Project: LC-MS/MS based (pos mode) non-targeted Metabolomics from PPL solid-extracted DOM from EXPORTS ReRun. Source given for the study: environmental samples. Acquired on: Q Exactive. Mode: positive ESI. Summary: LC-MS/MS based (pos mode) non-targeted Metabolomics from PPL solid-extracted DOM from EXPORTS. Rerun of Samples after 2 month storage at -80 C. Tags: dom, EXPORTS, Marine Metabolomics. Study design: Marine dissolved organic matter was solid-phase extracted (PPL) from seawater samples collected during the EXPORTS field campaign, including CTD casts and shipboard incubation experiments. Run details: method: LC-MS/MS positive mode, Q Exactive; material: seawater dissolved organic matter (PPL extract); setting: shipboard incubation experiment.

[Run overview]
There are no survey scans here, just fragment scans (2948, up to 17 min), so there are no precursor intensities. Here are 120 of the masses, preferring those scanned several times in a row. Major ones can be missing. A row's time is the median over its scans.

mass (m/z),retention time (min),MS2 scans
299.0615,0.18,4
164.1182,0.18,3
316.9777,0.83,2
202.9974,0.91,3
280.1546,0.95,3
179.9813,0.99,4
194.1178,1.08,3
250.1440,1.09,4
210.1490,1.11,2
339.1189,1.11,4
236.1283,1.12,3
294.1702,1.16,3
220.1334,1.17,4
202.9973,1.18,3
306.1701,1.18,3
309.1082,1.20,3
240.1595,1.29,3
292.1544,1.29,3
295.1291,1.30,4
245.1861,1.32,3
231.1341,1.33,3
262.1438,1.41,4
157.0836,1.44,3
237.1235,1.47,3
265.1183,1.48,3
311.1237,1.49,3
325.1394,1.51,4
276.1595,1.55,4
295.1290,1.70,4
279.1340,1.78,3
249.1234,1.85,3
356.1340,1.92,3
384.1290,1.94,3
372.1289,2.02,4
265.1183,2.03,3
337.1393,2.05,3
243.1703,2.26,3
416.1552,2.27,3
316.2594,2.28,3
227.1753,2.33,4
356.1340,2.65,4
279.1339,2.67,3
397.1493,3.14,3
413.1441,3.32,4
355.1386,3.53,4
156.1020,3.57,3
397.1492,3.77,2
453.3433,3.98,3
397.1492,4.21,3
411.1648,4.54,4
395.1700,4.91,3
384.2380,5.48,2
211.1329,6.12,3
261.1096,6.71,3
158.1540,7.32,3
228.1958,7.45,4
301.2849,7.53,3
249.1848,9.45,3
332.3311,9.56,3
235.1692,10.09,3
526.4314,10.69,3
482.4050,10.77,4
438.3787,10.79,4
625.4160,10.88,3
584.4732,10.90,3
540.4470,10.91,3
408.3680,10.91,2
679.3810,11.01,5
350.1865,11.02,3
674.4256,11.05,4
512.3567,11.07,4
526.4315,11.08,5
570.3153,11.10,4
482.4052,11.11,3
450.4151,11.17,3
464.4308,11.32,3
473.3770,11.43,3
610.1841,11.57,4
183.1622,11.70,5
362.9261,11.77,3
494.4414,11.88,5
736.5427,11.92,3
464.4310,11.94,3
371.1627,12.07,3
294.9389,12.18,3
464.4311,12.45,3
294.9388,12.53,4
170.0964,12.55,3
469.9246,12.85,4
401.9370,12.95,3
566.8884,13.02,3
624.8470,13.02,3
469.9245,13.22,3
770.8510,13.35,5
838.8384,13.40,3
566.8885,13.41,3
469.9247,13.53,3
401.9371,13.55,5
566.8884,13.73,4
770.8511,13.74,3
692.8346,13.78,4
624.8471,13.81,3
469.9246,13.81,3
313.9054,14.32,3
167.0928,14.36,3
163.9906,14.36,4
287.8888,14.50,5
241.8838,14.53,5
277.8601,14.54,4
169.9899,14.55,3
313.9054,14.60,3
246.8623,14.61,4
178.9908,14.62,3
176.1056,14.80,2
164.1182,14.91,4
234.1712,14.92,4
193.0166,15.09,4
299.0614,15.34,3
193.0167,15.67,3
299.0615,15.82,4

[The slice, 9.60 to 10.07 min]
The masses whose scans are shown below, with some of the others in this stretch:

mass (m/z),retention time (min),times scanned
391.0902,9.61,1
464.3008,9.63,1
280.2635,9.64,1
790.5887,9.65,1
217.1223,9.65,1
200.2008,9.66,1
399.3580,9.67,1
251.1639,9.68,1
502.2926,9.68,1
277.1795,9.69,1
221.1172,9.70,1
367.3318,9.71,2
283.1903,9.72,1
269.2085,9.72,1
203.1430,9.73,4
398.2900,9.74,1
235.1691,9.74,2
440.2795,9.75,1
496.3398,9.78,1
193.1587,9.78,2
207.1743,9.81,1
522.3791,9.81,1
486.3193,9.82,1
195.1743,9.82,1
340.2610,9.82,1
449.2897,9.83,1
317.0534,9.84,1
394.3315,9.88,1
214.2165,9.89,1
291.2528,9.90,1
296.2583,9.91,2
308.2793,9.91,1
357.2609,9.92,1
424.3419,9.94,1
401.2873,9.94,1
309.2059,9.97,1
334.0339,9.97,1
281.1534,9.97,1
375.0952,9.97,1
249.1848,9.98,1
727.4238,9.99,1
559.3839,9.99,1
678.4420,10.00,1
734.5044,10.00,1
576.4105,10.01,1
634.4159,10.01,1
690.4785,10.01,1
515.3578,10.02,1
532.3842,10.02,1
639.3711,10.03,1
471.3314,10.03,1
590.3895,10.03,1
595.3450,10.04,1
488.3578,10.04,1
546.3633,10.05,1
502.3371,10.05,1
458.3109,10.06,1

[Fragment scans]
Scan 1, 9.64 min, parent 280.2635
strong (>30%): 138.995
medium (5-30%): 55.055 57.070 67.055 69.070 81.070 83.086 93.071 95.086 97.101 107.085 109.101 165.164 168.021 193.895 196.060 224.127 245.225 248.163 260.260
Ion formula C18H34NO+; adduct and structure open.

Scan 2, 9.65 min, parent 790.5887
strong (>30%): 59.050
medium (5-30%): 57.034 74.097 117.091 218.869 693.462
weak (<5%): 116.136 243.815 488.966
[M+NH4]+ of C39H80O14, probably CC(O)COC(C)COC(C)COC(C)COC(C)COC(C)COC(C)COC(C)COC(C)COC(C)COC(C)COC(C)COC(C)CO. Likely class: Organooxygen compounds.
Ranked candidates for C39H80O14 [M+NH4]+:
- CC(O)COC(C)COC(C)COC(C)COC(C)COC(C)COC(C)COC(C)COC(C)COC(C)COC(C)COC(C)COC(C)CO (0.73)
- not listed (0.27)
Fragment ions:
- 57.034: C3H5O+
- 59.050: C3H7O+
- 117.091: C6H13O2+

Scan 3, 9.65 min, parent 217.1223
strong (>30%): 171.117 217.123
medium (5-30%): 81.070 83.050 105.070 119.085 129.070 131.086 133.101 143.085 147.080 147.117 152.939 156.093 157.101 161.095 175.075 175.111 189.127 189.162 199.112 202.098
Ion formula C14H17O2+; adduct and structure open.
Fragment ions:
- 81.070: C6H9+
- 83.050: C5H7O+
- 105.070: C8H9+
- 119.085: C9H11+ loss of C5H6O2
- 129.070: C10H9+ loss of C4H8O2
- 131.086: C10H11+ loss of C4H6O2
- 133.101: C10H13+ loss of C4H4O2
- 143.085: C11H11+ loss of C3H6O2
- 147.080: C10H11O+ loss of C4H6O
- 147.117: C11H15+ loss of C3H2O2
- 156.093: C12H12+•
- 157.101: C12H13+ loss of C2H4O2
- 171.117: C13H15+ loss of CH2O2
- 175.075: C11H11O2+ loss of C3H6
- 175.111: C12H15O+ loss of C2H2O
- 189.127: C13H17O+ loss of CO
- 199.112: C14H15O+ loss of H2O
- 217.123: C14H17O2+ (precursor)

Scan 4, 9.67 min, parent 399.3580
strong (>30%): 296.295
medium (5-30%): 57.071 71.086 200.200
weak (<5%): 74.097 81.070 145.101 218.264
Likely pendecamaine, CCCCCCCCCCCCCCCC(=O)NCCC[N+](C)(C)CC(=O)[O-] or a close isomer (C23H46N2O3, [M+H]+). Likely class: Carboxylic acids and derivatives.
Fragment ions:
- 57.071: C4H9+
- 71.086: C5H11+
- 74.097: C4H12N+
- 296.295: C19H38NO+

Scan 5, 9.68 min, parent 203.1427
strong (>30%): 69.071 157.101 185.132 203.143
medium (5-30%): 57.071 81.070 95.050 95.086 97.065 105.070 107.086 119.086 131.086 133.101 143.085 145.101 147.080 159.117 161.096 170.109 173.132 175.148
Ion formula C14H19O+; adduct and structure open.
Fragment ions:
- 57.071: C4H9+
- 69.071: C5H9+
- 81.070: C6H9+
- 95.050: C6H7O+
- 95.086: C7H11+
- 97.065: C6H9O+
- 105.070: C8H9+ loss of C6H10O
- 107.086: C8H11+ loss of C6H8O
- 119.086: C9H11+ loss of C5H8O
- 131.086: C10H11+ loss of C4H8O
- 133.101: C10H13+ loss of C4H6O
- 143.085: C11H11+ loss of C3H8O
- 145.101: C11H13+ loss of C3H6O
- 147.080: C10H11O+ loss of C4H8
- 157.101: C12H13+ loss of C2H6O
- 159.117: C12H15+ loss of C2H4O
- 161.096: C11H13O+ loss of C3H6
- 170.109: C13H14+•
- 173.132: C13H17+ loss of CH2O
- 175.148: C13H19+ loss of CO
- 185.132: C14H17+ loss of H2O
- 203.143: C14H19O+ (precursor)

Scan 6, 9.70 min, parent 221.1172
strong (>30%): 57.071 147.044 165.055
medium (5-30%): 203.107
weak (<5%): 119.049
Likely formula C13H16O3 ([M+H]+, ion C13H17O3+). Likely class: Cinnamic acids and derivatives.
Ranked candidates for C13H16O3 [M+H]+:
- 3-(3-tert-butyl-4-hydroxyphenyl)prop-2-enoic acid, CC(C)(C)c1cc(C=CC(=O)O)ccc1O (0.47)
- 3-(4-butoxyphenyl)prop-2-enoic acid, CCCCOc1ccc(C=CC(=O)O)cc1 (0.06)
- 3-(5-tert-butyl-2-hydroxyphenyl)prop-2-enoic acid, CC(C)(C)c1ccc(O)c(C=CC(=O)O)c1 (0.05)
- 3-[4-(2-methylpropoxy)phenyl]prop-2-enoic acid, CC(C)COc1ccc(C=CC(=O)O)cc1 (0.04)
- not listed (0.38)
Fragment ions:
- 57.071: C4H9+
- 119.049: C8H7O+
- 147.044: C9H7O2+ loss of C4H10O
- 165.055: C9H9O3+ loss of C4H8
- 203.107: C13H15O2+ loss of H2O

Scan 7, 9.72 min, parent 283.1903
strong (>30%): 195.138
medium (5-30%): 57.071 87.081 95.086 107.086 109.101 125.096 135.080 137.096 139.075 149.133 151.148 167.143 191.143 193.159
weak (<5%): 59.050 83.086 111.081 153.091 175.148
Likely formula C16H26O4 ([M+H]+, ion C16H27O4+).
Fragment ions:
- 57.071: C4H9+
- 87.081: C5H11O+
- 95.086: C7H11+
- 107.086: C8H11+
- 109.101: C8H13+
- 111.081: C7H11O+
- 125.096: C8H13O+
- 135.080: C9H11O+
- 137.096: C9H13O+
- 139.075: C8H11O2+
- 149.133: C11H17+
- 151.148: C11H19+
- 167.143: C11H19O+
- 191.143: C13H19O+ loss of C3H8O3
- 193.159: C13H21O+ loss of C3H6O3
- 195.138: C12H19O2+ loss of C4H8O2

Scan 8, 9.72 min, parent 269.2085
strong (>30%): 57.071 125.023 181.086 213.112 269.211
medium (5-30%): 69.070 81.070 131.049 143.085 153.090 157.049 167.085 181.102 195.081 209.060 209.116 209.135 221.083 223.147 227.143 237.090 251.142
By mass alone: 69.070 C5H9+. Formula: undetermined. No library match.

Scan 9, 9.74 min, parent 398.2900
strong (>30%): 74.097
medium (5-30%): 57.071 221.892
Ion formula C22H40NO5+; adduct and structure open.
Fragment ions:
- 57.071: C4H9+
- 74.097: C4H12N+

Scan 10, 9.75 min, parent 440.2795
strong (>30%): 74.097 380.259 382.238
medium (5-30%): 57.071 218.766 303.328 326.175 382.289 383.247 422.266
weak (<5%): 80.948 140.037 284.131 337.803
Best formula C27H37NO4 as [M+H]+; not identified further.
Fragment ions:
- 57.071: C4H9+
- 74.097: C4H12N+
- 326.175: C20H24NO3+
- 380.259: C25H34NO2+ loss of C2H4O2
- 382.238: C24H32NO3+ loss of C3H6O

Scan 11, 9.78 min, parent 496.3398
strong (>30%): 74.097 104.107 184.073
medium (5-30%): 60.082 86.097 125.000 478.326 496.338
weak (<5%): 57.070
Level 3: LPC 16:0 | C24H50NO7P | [M+H]+.
Fragment ions:
- 60.082: C3H10N+
- 74.097: C4H12N+
- 86.097: C5H12N+
- 104.107: C5H14NO+
- 125.000: C2H6O4P+
- 184.073: C5H15NO4P+
- 496.338: C24H51NO7P+ (precursor)

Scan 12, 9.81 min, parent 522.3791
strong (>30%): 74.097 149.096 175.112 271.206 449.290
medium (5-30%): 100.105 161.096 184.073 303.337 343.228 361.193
Best ion formula, uncertain: C30H52NO6+.
Fragment ions:
- 74.097: C4H12N+
- 149.096: C10H13O+
- 161.096: C11H13O+
- 175.112: C12H15O+
- 271.206: C19H27O+

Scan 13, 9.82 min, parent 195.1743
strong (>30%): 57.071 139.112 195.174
Likely formula C13H22O ([M+H]+, ion C13H23O+).
Fragment ions:
- 57.071: C4H9+
- 139.112: C9H15O+ loss of C4H8
- 195.174: C13H23O+ (precursor)

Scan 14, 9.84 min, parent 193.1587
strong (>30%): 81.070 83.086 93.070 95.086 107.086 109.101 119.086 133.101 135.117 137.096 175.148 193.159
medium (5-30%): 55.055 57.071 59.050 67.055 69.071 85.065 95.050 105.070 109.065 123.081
Likely formula C13H20O ([M+H]+, ion C13H21O+).
Ranked candidates for C13H20O [M+H]+:
- beta-ionone, CC(=O)C=CC1=C(C)CCCC1(C)C (0.29)
- 2-methyl-3-(2,6,6-trimethylcyclohex-2-en-1-yl)prop-2-enal, CC(C=O)=CC1C(C)=CCCC1(C)C (0.04)
- 3a,6-dimethyl-6a-propan-2-yl-3,4-dihydro-1H-pentalen-2-one, CC1=CCC2(C)CC(=O)CC12C(C)C (0.04)
- CC(C)=C1CCC2(C)CC(=O)CC12C (0.03)
- not listed (0.60)
Fragment ions:
- 55.055: C4H7+
- 57.071: C4H9+
- 59.050: C3H7O+
- 67.055: C5H7+
- 69.071: C5H9+
- 81.070: C6H9+
- 83.086: C6H11+
- 85.065: C5H9O+
- 93.070: C7H9+
- 95.050: C6H7O+ loss of C7H14
- 95.086: C7H11+ loss of C6H10O
- 105.070: C8H9+ loss of C5H12O
- 107.086: C8H11+ loss of C5H10O
- 109.065: C7H9O+ loss of C6H12
- 109.101: C8H13+ loss of C5H8O
- 119.086: C9H11+ loss of C4H10O
- 123.081: C8H11O+ loss of C5H10
- 133.101: C10H13+ loss of C3H8O
- 135.117: C10H15+ loss of C3H6O
- 137.096: C9H13O+ loss of C4H8
- 175.148: C13H19+ loss of H2O
- 193.159: C13H21O+ (precursor)

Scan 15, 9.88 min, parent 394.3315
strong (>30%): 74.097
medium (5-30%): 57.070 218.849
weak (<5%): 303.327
Ion formula C24H44NO3+; adduct and structure open.
Fragment ions:
- 57.070: C4H9+
- 74.097: C4H12N+

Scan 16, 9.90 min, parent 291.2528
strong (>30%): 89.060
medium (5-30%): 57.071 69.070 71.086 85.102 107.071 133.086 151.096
Tentatively 2-[2-(2-decoxyethoxy)ethoxy]ethanol, CCCCCCCCCCOCCOCCOCCO or a related isomer (C16H34O4, [M+H]+). Likely class: Organooxygen compounds.
Fragment ions:
- 57.071: C4H9+
- 69.070: C5H9+
- 71.086: C5H11+
- 85.102: C6H13+
- 107.071: C4H11O3+
- 151.096: C6H15O4+

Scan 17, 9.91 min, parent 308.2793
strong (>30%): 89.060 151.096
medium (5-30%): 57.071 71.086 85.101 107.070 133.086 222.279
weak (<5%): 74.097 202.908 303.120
Appears at about the same time as scan 16, and together they fit one molecule, C16H34O4, as [M+H]+ there and [M+NH4]+ here. So this ion is probably C16H38NO4+.
Ranked candidates for C16H34O4 [M+NH4]+:
- 2-[2-(2-decoxyethoxy)ethoxy]ethanol, CCCCCCCCCCOCCOCCOCCO (0.49)
- 2-[2-[2-(8-methylnonoxy)ethoxy]ethoxy]ethanol, CC(C)CCCCCCCOCCOCCOCCO (0.14)
- 2-[2-[2-(3-methylnonoxy)ethoxy]ethoxy]ethanol, CCCCCCC(C)CCOCCOCCOCCO (0.06)
- 2-[2-[2-(7-methylnonoxy)ethoxy]ethoxy]ethanol, CCC(C)CCCCCCOCCOCCOCCO (0.04)
- not listed (0.27)
Fragment ions:
- 57.071: C4H9+
- 71.086: C5H11+
- 85.101: C6H13+
- 107.070: C4H11O3+
- 151.096: C6H15O4+

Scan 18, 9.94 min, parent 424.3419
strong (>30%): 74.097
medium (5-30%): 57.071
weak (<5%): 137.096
Best ion formula, uncertain: C25H46NO4+.
Fragment ions:
- 57.071: C4H9+
- 74.097: C4H12N+

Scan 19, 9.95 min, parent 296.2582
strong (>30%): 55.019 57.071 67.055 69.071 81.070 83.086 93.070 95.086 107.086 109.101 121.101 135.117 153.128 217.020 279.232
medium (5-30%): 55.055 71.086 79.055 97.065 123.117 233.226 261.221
Ion formula C18H34NO2+; adduct and structure open.
Fragment ions:
- 55.019: C3H3O+
- 55.055: C4H7+
- 57.071: C4H9+
- 67.055: C5H7+
- 69.071: C5H9+
- 71.086: C5H11+
- 79.055: C6H7+
- 81.070: C6H9+
- 83.086: C6H11+
- 93.070: C7H9+
- 95.086: C7H11+
- 97.065: C6H9O+
- 107.086: C8H11+
- 109.101: C8H13+
- 121.101: C9H13+
- 123.117: C9H15+
- 135.117: C10H15+
- 153.128: C10H17O+
- 233.226: C17H29+ loss of CH5NO2
- 261.221: C18H29O+ loss of H2O + NH3
- 279.232: C18H31O2+ loss of NH3

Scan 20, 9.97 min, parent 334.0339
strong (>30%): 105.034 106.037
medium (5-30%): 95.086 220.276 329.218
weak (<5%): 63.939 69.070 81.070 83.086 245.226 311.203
Ranked ion formulas (unconfirmed): C10H12N3O8S+ 0.85. If right, neutral C10H11N3O8S, [M+H]+. Under C10H12N3O8S+: assigned ions: 105.034 C7H5O+, 95.086 C7H11+. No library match.

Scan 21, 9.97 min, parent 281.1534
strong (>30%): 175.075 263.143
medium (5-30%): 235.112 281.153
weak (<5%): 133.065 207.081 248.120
Likely formula C19H20O2 ([M+H]+, ion C19H21O2+).
Fragment ions:
- 175.075: C11H11O2+
- 235.112: C17H15O+ loss of C2H6O
- 263.143: C19H19O+ loss of H2O
- 281.153: C19H21O2+ (precursor)

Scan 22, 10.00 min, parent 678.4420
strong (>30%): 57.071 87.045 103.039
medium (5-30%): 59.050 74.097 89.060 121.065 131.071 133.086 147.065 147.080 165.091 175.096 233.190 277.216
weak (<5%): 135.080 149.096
Likely formula C34H60O12 ([M+NH4]+, ion C34H64NO12+).
Ranked candidates for C34H60O12 [M+NH4]+:
- CC(C)(C)CC(C)(C)c1ccc(OCCOCCOCCOCCOCCOCCOCCOCCOCCOCC(=O)O)cc1 (in silico) (0.13)
- CCCCCCCCc1ccc(OCCOCCOCCOCCOCCOCCOCCOCCOCCOCC(=O)O)cc1 (0.09)
- not listed (0.78)
Fragment ions:
- 57.071: C4H9+
- 59.050: C3H7O+
- 87.045: C4H7O2+
- 89.060: C4H9O2+
- 103.039: C4H7O3+
- 121.065: C8H9O+
- 131.071: C6H11O3+
- 133.086: C6H13O3+
- 147.065: C6H11O4+
- 147.080: C10H11O+
- 165.091: C10H13O2+
- 175.096: C8H15O4+
- 233.190: C16H25O+
- 277.216: C18H29O2+

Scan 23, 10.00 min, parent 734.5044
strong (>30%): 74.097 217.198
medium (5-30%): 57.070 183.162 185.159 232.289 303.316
By mass alone: 74.097 C4H12N+, 57.070 C4H9+. Formula: undetermined. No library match.

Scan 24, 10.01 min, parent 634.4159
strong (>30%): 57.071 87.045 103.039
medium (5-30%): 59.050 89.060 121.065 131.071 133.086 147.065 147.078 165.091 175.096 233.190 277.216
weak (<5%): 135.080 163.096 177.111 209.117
Likely formula C32H56O11 ([M+NH4]+, ion C32H60NO11+). Likely class: Benzene and substituted derivatives.
Ranked candidates for C32H56O11 [M+NH4]+:
- CC(C)(C)CC(C)(C)c1ccc(OCCOCCOCCOCCOCCOCCOCCOCCOCC(=O)O)cc1 (in silico) (0.09)
- CCCCCCCCc1ccccc1OCCOCCOCCOCCOCCOCCOCCOCCOCC(=O)O (0.06)
- CCCCCCCCc1ccc(OCCOCCOCCOCCOCCOCCOCCOCCOCC(=O)O)cc1 (0.03)
- not listed (0.82)
Fragment ions:
- 57.071: C4H9+
- 59.050: C3H7O+
- 87.045: C4H7O2+
- 89.060: C4H9O2+
- 103.039: C4H7O3+
- 121.065: C8H9O+
- 131.071: C6H11O3+
- 133.086: C6H13O3+
- 135.080: C9H11O+
- 147.065: C6H11O4+
- 165.091: C10H13O2+
- 175.096: C8H15O4+
- 233.190: C16H25O+
- 277.216: C18H29O2+

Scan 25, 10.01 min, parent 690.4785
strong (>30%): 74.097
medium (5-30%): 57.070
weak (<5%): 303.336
By mass alone: 74.097 C4H12N+, 57.070 C4H9+. Ranked ion formulas (unconfirmed): C36H68NO11+ 0.63. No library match.

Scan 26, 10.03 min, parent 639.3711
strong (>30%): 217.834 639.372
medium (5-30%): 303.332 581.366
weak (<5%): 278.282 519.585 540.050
Elutes with scan 24, and the two masses fit one molecule, C32H56O11, as [M+NH4]+ there and [M+Na]+ here. The ion is then C32H56NaO11+.

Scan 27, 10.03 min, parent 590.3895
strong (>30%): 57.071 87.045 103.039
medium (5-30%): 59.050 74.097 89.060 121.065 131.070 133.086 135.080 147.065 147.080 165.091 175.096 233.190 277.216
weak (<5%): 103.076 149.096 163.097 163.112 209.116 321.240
Likely formula C30H52O10 ([M+NH4]+, ion C30H56NO10+). Likely class: Benzene and substituted derivatives.
Ranked candidates for C30H52O10 [M+NH4]+:
- CC(C)(C)CC(C)(C)c1ccc(OCCOCCOCCOCCOCCOCCOCCOCC(=O)O)cc1 (in silico) (0.19)
- CCCCCCCCc1ccc(OCCOCCOCCOCCOCCOCCOCCOCC(=O)O)cc1 (0.08)
- not listed (0.73)
Fragment ions:
- 57.071: C4H9+
- 59.050: C3H7O+
- 87.045: C4H7O2+
- 89.060: C4H9O2+
- 103.039: C4H7O3+
- 121.065: C8H9O+
- 131.070: C6H11O3+
- 133.086: C6H13O3+
- 135.080: C9H11O+
- 147.065: C6H11O4+
- 147.080: C10H11O+
- 149.096: C10H13O+
- 163.097: C7H15O4+
- 165.091: C10H13O2+
- 175.096: C8H15O4+
- 233.190: C16H25O+

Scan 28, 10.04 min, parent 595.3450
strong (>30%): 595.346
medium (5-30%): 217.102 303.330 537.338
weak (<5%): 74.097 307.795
Comes out with scan 27, and together they fit one molecule, C30H52O10, as [M+NH4]+ there and [M+Na]+ here. So this ion is probably C30H52NaO10+.

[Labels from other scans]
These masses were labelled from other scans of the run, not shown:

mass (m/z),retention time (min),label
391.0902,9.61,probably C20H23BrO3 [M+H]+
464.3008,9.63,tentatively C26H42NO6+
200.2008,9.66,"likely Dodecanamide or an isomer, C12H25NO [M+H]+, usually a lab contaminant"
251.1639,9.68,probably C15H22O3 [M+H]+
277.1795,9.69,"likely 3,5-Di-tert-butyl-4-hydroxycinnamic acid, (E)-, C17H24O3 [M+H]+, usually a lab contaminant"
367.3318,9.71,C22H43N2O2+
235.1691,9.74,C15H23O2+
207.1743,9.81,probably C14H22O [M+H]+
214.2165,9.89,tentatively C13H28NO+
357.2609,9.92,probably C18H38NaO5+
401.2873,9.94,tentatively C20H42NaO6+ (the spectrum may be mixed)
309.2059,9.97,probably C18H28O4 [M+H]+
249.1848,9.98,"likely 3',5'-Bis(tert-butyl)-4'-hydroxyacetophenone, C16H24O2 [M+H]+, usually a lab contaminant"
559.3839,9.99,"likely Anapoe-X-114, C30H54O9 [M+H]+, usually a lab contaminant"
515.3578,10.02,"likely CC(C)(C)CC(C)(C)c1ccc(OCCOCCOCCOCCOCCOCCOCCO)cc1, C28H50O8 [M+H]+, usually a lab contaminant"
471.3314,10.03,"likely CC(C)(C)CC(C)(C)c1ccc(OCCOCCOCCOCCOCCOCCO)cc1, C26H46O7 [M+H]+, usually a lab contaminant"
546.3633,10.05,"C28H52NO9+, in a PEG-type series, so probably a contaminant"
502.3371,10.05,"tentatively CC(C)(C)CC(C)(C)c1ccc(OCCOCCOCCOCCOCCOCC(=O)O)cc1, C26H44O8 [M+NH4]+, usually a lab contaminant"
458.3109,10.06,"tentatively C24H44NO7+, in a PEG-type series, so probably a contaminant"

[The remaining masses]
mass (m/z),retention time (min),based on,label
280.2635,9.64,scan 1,probably C18H34NO+
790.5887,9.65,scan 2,"likely CC(O)COC(C)COC(C)COC(C)COC(C)COC(C)COC(C)COC(C)COC(C)COC(C)COC(C)COC(C)COC(C)CO, C39H80O14 [M+NH4]+, usually a lab contaminant"
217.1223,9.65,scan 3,C14H17O2+
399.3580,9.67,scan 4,"likely pendecamaine or an isomer, C23H46N2O3 [M+H]+, usually a lab contaminant"
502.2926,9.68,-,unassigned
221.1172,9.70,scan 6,probably C13H16O3 [M+H]+
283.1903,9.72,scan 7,probably C16H26O4 [M+H]+
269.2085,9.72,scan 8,unassigned
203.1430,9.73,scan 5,C14H19O+
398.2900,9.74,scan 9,C22H40NO5+
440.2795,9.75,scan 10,probably C27H37NO4 [M+H]+
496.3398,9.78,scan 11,"LPC 16:0, C24H50NO7P [M+H]+"
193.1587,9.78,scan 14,probably C13H20O [M+H]+
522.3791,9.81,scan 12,tentatively C30H52NO6+
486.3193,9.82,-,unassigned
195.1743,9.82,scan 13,probably C13H22O [M+H]+
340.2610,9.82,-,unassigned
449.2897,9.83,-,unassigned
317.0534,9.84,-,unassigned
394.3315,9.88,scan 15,C24H44NO3+
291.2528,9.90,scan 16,"tentatively 2-[2-(2-decoxyethoxy)ethoxy]ethanol or an isomer, C16H34O4 [M+H]+, usually a lab contaminant"
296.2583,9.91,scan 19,C18H34NO2+
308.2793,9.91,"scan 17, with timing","probably [M+NH4]+ of the molecule that gives 291.2528 (tentatively 2-[2-(2-decoxyethoxy)ethoxy]ethanol or an isomer), usually a lab contaminant"
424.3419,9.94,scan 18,tentatively C25H46NO4+
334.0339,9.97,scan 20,unassigned
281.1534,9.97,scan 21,probably C19H20O2 [M+H]+
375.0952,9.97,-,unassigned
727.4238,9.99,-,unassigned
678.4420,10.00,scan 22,"probably C34H60O12 [M+NH4]+, in a PEG-type series, so probably a contaminant"
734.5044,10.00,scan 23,unassigned
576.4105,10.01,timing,"probably [M+NH4]+ of the molecule that gives 559.3839 (likely Anapoe-X-114), usually a lab contaminant"
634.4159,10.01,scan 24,"probably C32H56O11 [M+NH4]+, in a PEG-type series, so probably a contaminant"
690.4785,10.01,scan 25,unassigned
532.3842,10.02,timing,"probably [M+NH4]+ of the molecule that gives 515.3578 (C28H50O8), usually a lab contaminant"
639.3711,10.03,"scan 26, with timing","probably [M+Na]+ of the molecule that gives 634.4159 (C32H56O11), in a PEG-type series, so probably a contaminant"
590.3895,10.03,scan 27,"probably C30H52O10 [M+NH4]+, in a PEG-type series, so probably a contaminant"
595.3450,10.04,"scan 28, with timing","probably [M+Na]+ of the molecule that gives 590.3895 (C30H52O10), in a PEG-type series, so probably a contaminant"
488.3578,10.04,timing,"probably [M+NH4]+ of the molecule that gives 471.3314 (C26H46O7), usually a lab contaminant"

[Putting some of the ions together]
- At 9.90 min, 2 masses probably come from one molecule, tentatively 2-[2-(2-decoxyethoxy)ethoxy]ethanol or an isomer (C16H34O4), usually a lab contaminant: 291.2528 [M+H]+ and 308.2793 [M+NH4]+.
- At 9.99 min, 2 masses probably come from one molecule, likely Anapoe-X-114 (C30H54O9), usually a lab contaminant: 559.3839 [M+H]+ and 576.4105 [M+NH4]+.
- At 10.01 min, 2 masses probably come from one molecule, C32H56O11, in a PEG-type series, so probably a contaminant: 634.4159 [M+NH4]+ and 639.3711 [M+Na]+.
- At 10.02 min, 2 masses probably come from one molecule, likely CC(C)(C)CC(C)(C)c1ccc(OCCOCCOCCOCCOCCOCCOCCO)cc1 (C28H50O8), usually a lab contaminant: 515.3578 [M+H]+ and 532.3842 [M+NH4]+.
- At 10.03 min, 2 masses probably come from one molecule, likely CC(C)(C)CC(C)(C)c1ccc(OCCOCCOCCOCCOCCOCCO)cc1 (C26H46O7), usually a lab contaminant: 471.3314 [M+H]+ and 488.3578 [M+NH4]+.
- At 10.03 min, 2 masses probably come from one molecule, C30H52O10, in a PEG-type series, so probably a contaminant: 590.3895 [M+NH4]+ and 595.3450 [M+Na]+.